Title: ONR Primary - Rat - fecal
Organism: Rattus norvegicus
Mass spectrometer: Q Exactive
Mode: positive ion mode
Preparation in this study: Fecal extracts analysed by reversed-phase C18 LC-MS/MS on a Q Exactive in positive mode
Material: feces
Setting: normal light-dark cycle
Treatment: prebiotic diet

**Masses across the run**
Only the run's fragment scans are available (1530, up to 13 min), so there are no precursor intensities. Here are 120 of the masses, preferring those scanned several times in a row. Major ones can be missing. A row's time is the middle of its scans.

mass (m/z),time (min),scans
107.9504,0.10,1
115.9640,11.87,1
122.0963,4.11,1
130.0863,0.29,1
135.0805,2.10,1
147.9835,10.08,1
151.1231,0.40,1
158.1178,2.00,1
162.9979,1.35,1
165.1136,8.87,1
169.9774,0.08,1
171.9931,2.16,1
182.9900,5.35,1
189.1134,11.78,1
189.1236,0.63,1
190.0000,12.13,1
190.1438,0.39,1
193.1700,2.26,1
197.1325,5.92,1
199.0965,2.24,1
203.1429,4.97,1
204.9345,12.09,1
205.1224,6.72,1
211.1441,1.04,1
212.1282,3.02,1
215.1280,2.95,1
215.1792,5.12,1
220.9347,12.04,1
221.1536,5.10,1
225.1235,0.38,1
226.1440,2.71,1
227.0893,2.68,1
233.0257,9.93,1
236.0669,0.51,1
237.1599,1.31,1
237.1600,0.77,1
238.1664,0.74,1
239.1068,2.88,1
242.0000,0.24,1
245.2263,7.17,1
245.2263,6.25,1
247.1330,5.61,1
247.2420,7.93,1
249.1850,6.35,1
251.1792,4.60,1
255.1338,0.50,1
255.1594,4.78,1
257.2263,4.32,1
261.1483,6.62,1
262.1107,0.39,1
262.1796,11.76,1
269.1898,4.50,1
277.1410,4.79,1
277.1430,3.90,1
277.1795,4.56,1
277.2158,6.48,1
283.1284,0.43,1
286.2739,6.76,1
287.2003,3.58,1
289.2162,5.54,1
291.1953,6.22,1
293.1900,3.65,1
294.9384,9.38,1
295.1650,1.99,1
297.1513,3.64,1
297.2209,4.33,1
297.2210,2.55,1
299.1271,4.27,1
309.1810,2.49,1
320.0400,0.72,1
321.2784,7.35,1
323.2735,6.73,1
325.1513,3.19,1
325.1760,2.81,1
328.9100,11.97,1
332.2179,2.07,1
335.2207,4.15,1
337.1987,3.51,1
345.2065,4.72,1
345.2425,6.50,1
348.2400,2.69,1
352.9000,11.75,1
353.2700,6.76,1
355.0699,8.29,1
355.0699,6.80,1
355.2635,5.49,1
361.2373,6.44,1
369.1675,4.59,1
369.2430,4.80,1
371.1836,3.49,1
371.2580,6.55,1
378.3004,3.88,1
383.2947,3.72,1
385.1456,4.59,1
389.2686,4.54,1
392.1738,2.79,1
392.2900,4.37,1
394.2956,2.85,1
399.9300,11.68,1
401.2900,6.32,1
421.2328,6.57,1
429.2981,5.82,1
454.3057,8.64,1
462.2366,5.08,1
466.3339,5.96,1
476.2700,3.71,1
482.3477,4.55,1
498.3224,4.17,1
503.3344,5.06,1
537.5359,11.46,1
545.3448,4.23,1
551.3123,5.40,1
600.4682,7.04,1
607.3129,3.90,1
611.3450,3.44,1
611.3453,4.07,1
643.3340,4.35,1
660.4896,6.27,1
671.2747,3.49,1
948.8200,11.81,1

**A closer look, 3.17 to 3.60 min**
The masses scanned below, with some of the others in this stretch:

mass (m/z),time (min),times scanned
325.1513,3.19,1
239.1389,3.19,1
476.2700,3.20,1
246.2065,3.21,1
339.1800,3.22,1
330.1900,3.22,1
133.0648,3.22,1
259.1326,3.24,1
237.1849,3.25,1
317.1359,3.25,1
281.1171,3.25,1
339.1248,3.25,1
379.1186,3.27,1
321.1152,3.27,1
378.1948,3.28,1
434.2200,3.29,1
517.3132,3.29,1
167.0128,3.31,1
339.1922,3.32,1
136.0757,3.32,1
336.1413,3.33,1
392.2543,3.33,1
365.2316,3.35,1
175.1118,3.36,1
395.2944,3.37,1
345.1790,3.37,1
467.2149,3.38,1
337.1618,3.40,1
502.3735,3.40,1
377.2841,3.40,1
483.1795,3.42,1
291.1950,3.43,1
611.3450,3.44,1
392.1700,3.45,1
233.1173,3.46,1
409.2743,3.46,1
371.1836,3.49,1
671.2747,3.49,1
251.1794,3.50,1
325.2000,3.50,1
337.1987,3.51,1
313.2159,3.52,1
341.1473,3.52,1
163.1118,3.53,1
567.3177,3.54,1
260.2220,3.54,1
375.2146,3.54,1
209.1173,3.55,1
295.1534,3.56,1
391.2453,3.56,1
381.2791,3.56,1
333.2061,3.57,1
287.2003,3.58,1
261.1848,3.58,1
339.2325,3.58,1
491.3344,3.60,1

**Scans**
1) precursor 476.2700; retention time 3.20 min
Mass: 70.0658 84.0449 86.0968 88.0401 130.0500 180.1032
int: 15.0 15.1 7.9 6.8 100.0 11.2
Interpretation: By mass alone: 130.0500 C5H8NO3+, 88.0401 C3H6NO2+, 86.0968 C5H12N+, 84.0449 C4H6NO+, 70.0658 C4H8N+.

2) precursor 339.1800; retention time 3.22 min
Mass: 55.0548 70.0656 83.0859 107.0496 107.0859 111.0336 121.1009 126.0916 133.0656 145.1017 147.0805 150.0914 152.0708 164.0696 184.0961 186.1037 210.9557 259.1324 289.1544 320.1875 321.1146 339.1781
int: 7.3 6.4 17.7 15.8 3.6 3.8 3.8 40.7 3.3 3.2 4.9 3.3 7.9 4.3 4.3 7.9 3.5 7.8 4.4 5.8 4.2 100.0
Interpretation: By mass alone: 152.0708 C8H10NO2+, 126.0916 C7H12NO+, 107.0496 C7H7O+, 83.0859 C6H11+, 55.0548 C4H7+.

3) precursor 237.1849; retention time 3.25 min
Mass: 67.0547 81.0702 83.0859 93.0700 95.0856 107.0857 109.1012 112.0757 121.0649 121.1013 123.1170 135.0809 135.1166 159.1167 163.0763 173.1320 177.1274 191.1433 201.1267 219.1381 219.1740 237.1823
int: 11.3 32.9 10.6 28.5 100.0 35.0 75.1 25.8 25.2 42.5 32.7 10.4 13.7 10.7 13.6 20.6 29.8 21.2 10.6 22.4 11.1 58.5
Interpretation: Mass differences fit H2O to 219.1740, C2H6O to 191.1433. By mass alone: 121.1013 C9H13+, 109.1012 C8H13+, 107.0857 C8H11+, 95.0856 C7H11+, 81.0702 C6H9+.

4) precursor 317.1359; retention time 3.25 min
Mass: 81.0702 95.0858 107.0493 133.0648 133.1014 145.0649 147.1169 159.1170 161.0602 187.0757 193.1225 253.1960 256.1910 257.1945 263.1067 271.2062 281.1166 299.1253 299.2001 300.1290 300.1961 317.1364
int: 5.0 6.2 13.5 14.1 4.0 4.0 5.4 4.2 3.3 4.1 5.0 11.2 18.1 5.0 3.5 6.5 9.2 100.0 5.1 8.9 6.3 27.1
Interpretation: Tentative composition C16H22NaO5+. A better scan would help confirm this.

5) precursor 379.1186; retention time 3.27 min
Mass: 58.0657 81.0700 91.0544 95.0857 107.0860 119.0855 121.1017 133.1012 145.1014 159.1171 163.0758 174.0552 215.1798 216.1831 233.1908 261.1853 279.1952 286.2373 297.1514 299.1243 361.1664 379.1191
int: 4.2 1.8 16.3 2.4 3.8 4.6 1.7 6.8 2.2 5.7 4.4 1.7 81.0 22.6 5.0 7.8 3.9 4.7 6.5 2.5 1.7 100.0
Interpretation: C17H24NaO6S+; most likely C17H24O6S as [M+Na]+. No structure assigned. Another ion of the same compound would help confirm this.

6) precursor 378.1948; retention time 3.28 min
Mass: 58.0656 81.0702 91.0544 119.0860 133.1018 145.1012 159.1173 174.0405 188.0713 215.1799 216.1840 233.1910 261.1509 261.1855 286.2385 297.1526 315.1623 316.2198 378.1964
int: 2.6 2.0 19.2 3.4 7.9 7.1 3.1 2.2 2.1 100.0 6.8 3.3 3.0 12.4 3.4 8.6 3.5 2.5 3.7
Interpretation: Tentative formulas, best first: C17H32NO6S+ 0.22. By mass alone: 145.1012 C11H13+, 133.1018 C10H13+, 91.0544 C7H7+.

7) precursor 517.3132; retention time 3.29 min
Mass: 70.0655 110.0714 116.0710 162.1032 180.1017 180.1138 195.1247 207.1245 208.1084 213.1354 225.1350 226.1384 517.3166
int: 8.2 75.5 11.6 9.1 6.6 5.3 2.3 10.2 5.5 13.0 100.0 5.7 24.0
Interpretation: Tentative composition C28H46NaO7+. A better scan would help confirm this.

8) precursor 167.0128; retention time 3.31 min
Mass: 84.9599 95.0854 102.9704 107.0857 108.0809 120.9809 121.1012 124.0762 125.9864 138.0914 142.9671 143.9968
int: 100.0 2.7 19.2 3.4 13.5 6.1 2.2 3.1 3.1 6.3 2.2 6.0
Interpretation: Reads as inorganic or metal-containing ion.

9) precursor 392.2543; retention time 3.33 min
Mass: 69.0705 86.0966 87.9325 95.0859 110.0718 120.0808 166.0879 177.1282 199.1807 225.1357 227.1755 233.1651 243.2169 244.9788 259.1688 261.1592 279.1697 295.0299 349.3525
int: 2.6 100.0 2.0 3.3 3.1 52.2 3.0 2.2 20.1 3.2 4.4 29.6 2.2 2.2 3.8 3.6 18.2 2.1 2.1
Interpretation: [M+H]+ of C21H33N3O4; a weak lead is Leu-Leu-Phe, CC(C)CC(N)C(=O)NC(CC(C)C)C(=O)NC(Cc1ccccc1)C(=O)O or something close to it. Class: Polypeptides.
Structure candidates for C21H33N3O4 [M+H]+, most likely first: Leu-Leu-Phe, CC(C)CC(N)C(=O)NC(CC(C)C)C(=O)NC(Cc1ccccc1)C(=O)O: 21%; Ile-Leu-Phe, CCC(C)C(N)C(=O)NC(CC(C)C)C(=O)NC(Cc1ccccc1)C(=O)O: 5%; Leu-Ile-Phe, CCC(C)C(NC(=O)C(N)CC(C)C)C(=O)NC(Cc1ccccc1)C(=O)O: 5%; Ile-Ile-Phe, CCC(C)C(N)C(=O)NC(C(=O)NC(Cc1ccccc1)C(=O)O)C(C)CC: 4%; none of these: 65%

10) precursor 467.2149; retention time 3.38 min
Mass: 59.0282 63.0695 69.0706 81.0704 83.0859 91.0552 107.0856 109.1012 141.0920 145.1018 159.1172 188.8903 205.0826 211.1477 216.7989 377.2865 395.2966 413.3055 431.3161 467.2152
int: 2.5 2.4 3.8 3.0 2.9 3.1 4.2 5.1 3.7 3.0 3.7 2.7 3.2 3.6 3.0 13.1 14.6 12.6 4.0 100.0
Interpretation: Composition C24H32N2NaO6+; not identified further. Another ion of the same compound would help confirm this.

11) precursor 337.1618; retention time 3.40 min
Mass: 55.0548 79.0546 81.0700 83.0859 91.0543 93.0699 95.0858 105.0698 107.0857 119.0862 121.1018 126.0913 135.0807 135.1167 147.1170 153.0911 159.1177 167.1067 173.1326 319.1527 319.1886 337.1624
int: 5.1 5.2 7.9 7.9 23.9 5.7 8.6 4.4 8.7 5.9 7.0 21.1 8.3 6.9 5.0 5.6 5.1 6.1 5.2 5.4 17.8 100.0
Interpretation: Tentative composition C16H26NaO6+.

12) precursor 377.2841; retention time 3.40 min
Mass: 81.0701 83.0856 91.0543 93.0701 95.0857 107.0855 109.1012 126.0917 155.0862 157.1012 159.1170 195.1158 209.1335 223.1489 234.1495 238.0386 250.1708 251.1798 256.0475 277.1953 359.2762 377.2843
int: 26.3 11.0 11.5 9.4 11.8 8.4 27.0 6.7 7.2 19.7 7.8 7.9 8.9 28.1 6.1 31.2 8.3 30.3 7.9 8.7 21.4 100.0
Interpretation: Composition C27H37O+; not identified further.
Structure candidates for C27H40O3 [M+H-2H2O]+, most likely first: Calcipotriol, C=C1C(=CC=C2CCCC3(C)C2CCC3C(C)C=CC(O)C2CC2)CC(O)CC1O: 37%; CC(C=CC(O)C1CC1)C1CCC2C3=CC=C4CC(O)CC(O)C4(C)C3CCC21C: 16%; none of these: 47%

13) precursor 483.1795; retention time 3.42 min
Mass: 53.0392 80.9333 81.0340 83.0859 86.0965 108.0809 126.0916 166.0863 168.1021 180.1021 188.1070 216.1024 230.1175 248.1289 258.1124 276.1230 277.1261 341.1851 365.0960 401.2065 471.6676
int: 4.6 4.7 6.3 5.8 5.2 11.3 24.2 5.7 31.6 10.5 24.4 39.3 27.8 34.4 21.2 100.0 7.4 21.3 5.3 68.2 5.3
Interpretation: Tentative formulas, best first: C22H31N2O8S+ 0.40. By mass alone: 126.0916 C7H12NO+, 108.0809 C7H10N+, 86.0965 C5H12N+, 83.0859 C6H11+, 81.0340 C5H5O+.

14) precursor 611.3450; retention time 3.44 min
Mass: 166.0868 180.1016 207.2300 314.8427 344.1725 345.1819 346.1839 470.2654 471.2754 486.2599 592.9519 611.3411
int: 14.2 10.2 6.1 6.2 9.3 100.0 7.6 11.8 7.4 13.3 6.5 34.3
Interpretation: C33H47N4O7+; most likely C33H46N4O7 as [M+H]+. No structure assigned.
Structure candidates for C33H46N4O7 [M+H]+, most likely first: CCC1C(C=C2NC(Cc3[nH]c(CC4NC(=O)C(C(C)O)=C4C)c(C)c3CCC(=O)O)=C(CCC(=O)O)C2C)NC(=O)C1C: 9%; CCC1C(CC2=NC(Cc3[nH]c(CC4NC(=O)C(CCO)=C4C)c(C)c3CCC(=O)O)C(CCC(=O)O)=C2C)NC(=O)C1C (in silico): 7%; CCC1=C(C)C(Cc2[nH]c(Cc3[nH]c(CC4NC(=O)C(C)C4CCO)c(C)c3CCC(=O)O)c(CCC(=O)O)c2C)NC1=O (in silico): 4%; none of these: 80%

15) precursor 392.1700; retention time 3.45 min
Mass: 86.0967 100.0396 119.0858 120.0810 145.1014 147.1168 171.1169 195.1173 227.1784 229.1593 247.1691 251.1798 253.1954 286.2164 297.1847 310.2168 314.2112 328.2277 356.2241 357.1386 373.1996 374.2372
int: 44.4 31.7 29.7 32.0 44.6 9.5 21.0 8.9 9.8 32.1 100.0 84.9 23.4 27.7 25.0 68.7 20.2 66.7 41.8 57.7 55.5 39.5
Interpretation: Tentative composition C20H26NO7+. A better scan would help confirm this.

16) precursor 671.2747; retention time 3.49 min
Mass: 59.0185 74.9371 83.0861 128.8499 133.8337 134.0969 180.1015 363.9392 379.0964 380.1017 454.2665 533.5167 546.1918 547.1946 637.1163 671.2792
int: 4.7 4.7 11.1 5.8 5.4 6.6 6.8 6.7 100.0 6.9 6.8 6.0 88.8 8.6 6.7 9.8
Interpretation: By mass alone: 134.0969 C9H12N+, 83.0861 C6H11+.

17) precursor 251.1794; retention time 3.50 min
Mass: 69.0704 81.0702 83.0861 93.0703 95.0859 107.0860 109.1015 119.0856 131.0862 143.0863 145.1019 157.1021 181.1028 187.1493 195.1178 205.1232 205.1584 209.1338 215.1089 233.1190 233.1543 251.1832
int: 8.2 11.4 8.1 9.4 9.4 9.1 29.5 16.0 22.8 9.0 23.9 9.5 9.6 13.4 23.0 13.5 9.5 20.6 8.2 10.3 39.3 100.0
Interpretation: Mass differences fit C3H6 to 209.1338, C4H8 to 195.1178. By mass alone: 145.1019 C11H13+, 131.0862 C10H11+, 119.0856 C9H11+, 95.0859 C7H11+, 81.0702 C6H9+.

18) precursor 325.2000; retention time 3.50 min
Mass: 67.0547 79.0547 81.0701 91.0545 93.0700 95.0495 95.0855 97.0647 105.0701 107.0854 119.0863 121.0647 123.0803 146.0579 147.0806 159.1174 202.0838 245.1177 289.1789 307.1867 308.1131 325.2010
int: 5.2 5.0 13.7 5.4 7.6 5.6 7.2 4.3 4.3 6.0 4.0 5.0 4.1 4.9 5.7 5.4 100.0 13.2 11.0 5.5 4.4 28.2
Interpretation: Tentative composition C18H29O5+. A better scan would help confirm this.

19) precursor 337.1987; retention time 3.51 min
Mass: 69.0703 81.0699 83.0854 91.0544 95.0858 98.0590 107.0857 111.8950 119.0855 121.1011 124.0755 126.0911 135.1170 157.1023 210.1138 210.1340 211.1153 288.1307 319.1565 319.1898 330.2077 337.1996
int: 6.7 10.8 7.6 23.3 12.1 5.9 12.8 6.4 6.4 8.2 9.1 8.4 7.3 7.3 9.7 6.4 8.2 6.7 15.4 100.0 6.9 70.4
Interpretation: Tentative composition C17H30NaO5+.

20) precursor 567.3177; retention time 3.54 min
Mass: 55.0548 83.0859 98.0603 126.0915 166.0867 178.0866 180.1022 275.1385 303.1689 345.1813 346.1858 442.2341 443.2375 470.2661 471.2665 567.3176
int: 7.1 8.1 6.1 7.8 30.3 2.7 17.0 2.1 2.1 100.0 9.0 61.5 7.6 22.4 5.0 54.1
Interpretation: Tentative formulas, best first: C31H43N4O6+ 0.14. By mass alone: 126.0915 C7H12NO+, 98.0603 C5H8NO+, 83.0859 C6H11+, 55.0548 C4H7+.

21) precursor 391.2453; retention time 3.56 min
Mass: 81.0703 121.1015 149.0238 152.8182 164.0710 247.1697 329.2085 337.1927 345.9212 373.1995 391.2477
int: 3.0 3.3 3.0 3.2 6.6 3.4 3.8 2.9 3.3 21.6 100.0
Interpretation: Tentative composition C21H36NaO5+. A better scan would help confirm this.

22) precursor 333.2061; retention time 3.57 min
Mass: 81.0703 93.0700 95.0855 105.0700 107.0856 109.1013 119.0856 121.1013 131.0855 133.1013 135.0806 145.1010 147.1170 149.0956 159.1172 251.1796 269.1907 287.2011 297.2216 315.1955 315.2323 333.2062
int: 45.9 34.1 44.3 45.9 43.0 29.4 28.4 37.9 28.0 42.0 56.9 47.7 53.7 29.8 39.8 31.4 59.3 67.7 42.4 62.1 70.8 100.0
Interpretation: Composition C20H29O4+; not identified further.

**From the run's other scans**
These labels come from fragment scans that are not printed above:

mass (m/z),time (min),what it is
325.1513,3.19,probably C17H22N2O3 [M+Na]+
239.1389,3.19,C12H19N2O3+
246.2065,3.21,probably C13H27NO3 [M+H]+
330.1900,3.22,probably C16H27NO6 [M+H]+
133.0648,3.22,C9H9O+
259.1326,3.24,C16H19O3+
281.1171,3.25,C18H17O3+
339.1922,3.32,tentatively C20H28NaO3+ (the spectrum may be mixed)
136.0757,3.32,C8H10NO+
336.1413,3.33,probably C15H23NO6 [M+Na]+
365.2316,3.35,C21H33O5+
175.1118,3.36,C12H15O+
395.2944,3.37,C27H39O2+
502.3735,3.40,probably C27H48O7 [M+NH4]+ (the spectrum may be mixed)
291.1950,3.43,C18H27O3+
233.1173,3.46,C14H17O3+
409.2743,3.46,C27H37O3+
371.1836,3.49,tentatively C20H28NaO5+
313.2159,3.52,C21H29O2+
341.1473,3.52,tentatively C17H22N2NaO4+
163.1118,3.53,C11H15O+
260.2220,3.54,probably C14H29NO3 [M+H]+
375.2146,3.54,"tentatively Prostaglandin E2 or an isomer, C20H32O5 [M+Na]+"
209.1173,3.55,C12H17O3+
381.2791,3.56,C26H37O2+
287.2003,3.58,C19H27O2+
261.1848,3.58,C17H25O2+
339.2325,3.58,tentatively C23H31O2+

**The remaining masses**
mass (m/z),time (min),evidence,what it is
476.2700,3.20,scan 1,not assigned
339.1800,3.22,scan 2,not assigned
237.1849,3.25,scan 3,not assigned
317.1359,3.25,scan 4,tentatively C16H22NaO5+
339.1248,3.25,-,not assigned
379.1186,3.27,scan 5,probably C17H24O6S [M+Na]+
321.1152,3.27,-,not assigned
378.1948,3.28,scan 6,not assigned
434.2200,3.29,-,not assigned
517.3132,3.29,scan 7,tentatively C28H46NaO7+
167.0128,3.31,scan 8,probably an inorganic or metal-containing ion
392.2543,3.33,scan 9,"tentatively Leu-Leu-Phe or an isomer, C21H33N3O4 [M+H]+"
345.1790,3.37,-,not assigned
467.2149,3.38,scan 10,probably C24H32N2NaO6+
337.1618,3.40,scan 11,tentatively C16H26NaO6+
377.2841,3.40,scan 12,C27H37O+
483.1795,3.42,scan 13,not assigned
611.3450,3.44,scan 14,probably C33H46N4O7 [M+H]+
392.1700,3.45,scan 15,tentatively C20H26NO7+
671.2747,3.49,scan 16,not assigned
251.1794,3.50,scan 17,not assigned
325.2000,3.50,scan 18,tentatively C18H29O5+
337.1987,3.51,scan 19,tentatively C17H30NaO5+
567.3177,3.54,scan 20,not assigned
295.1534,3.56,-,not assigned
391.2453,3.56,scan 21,tentatively C21H36NaO5+
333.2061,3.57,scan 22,C20H29O4+
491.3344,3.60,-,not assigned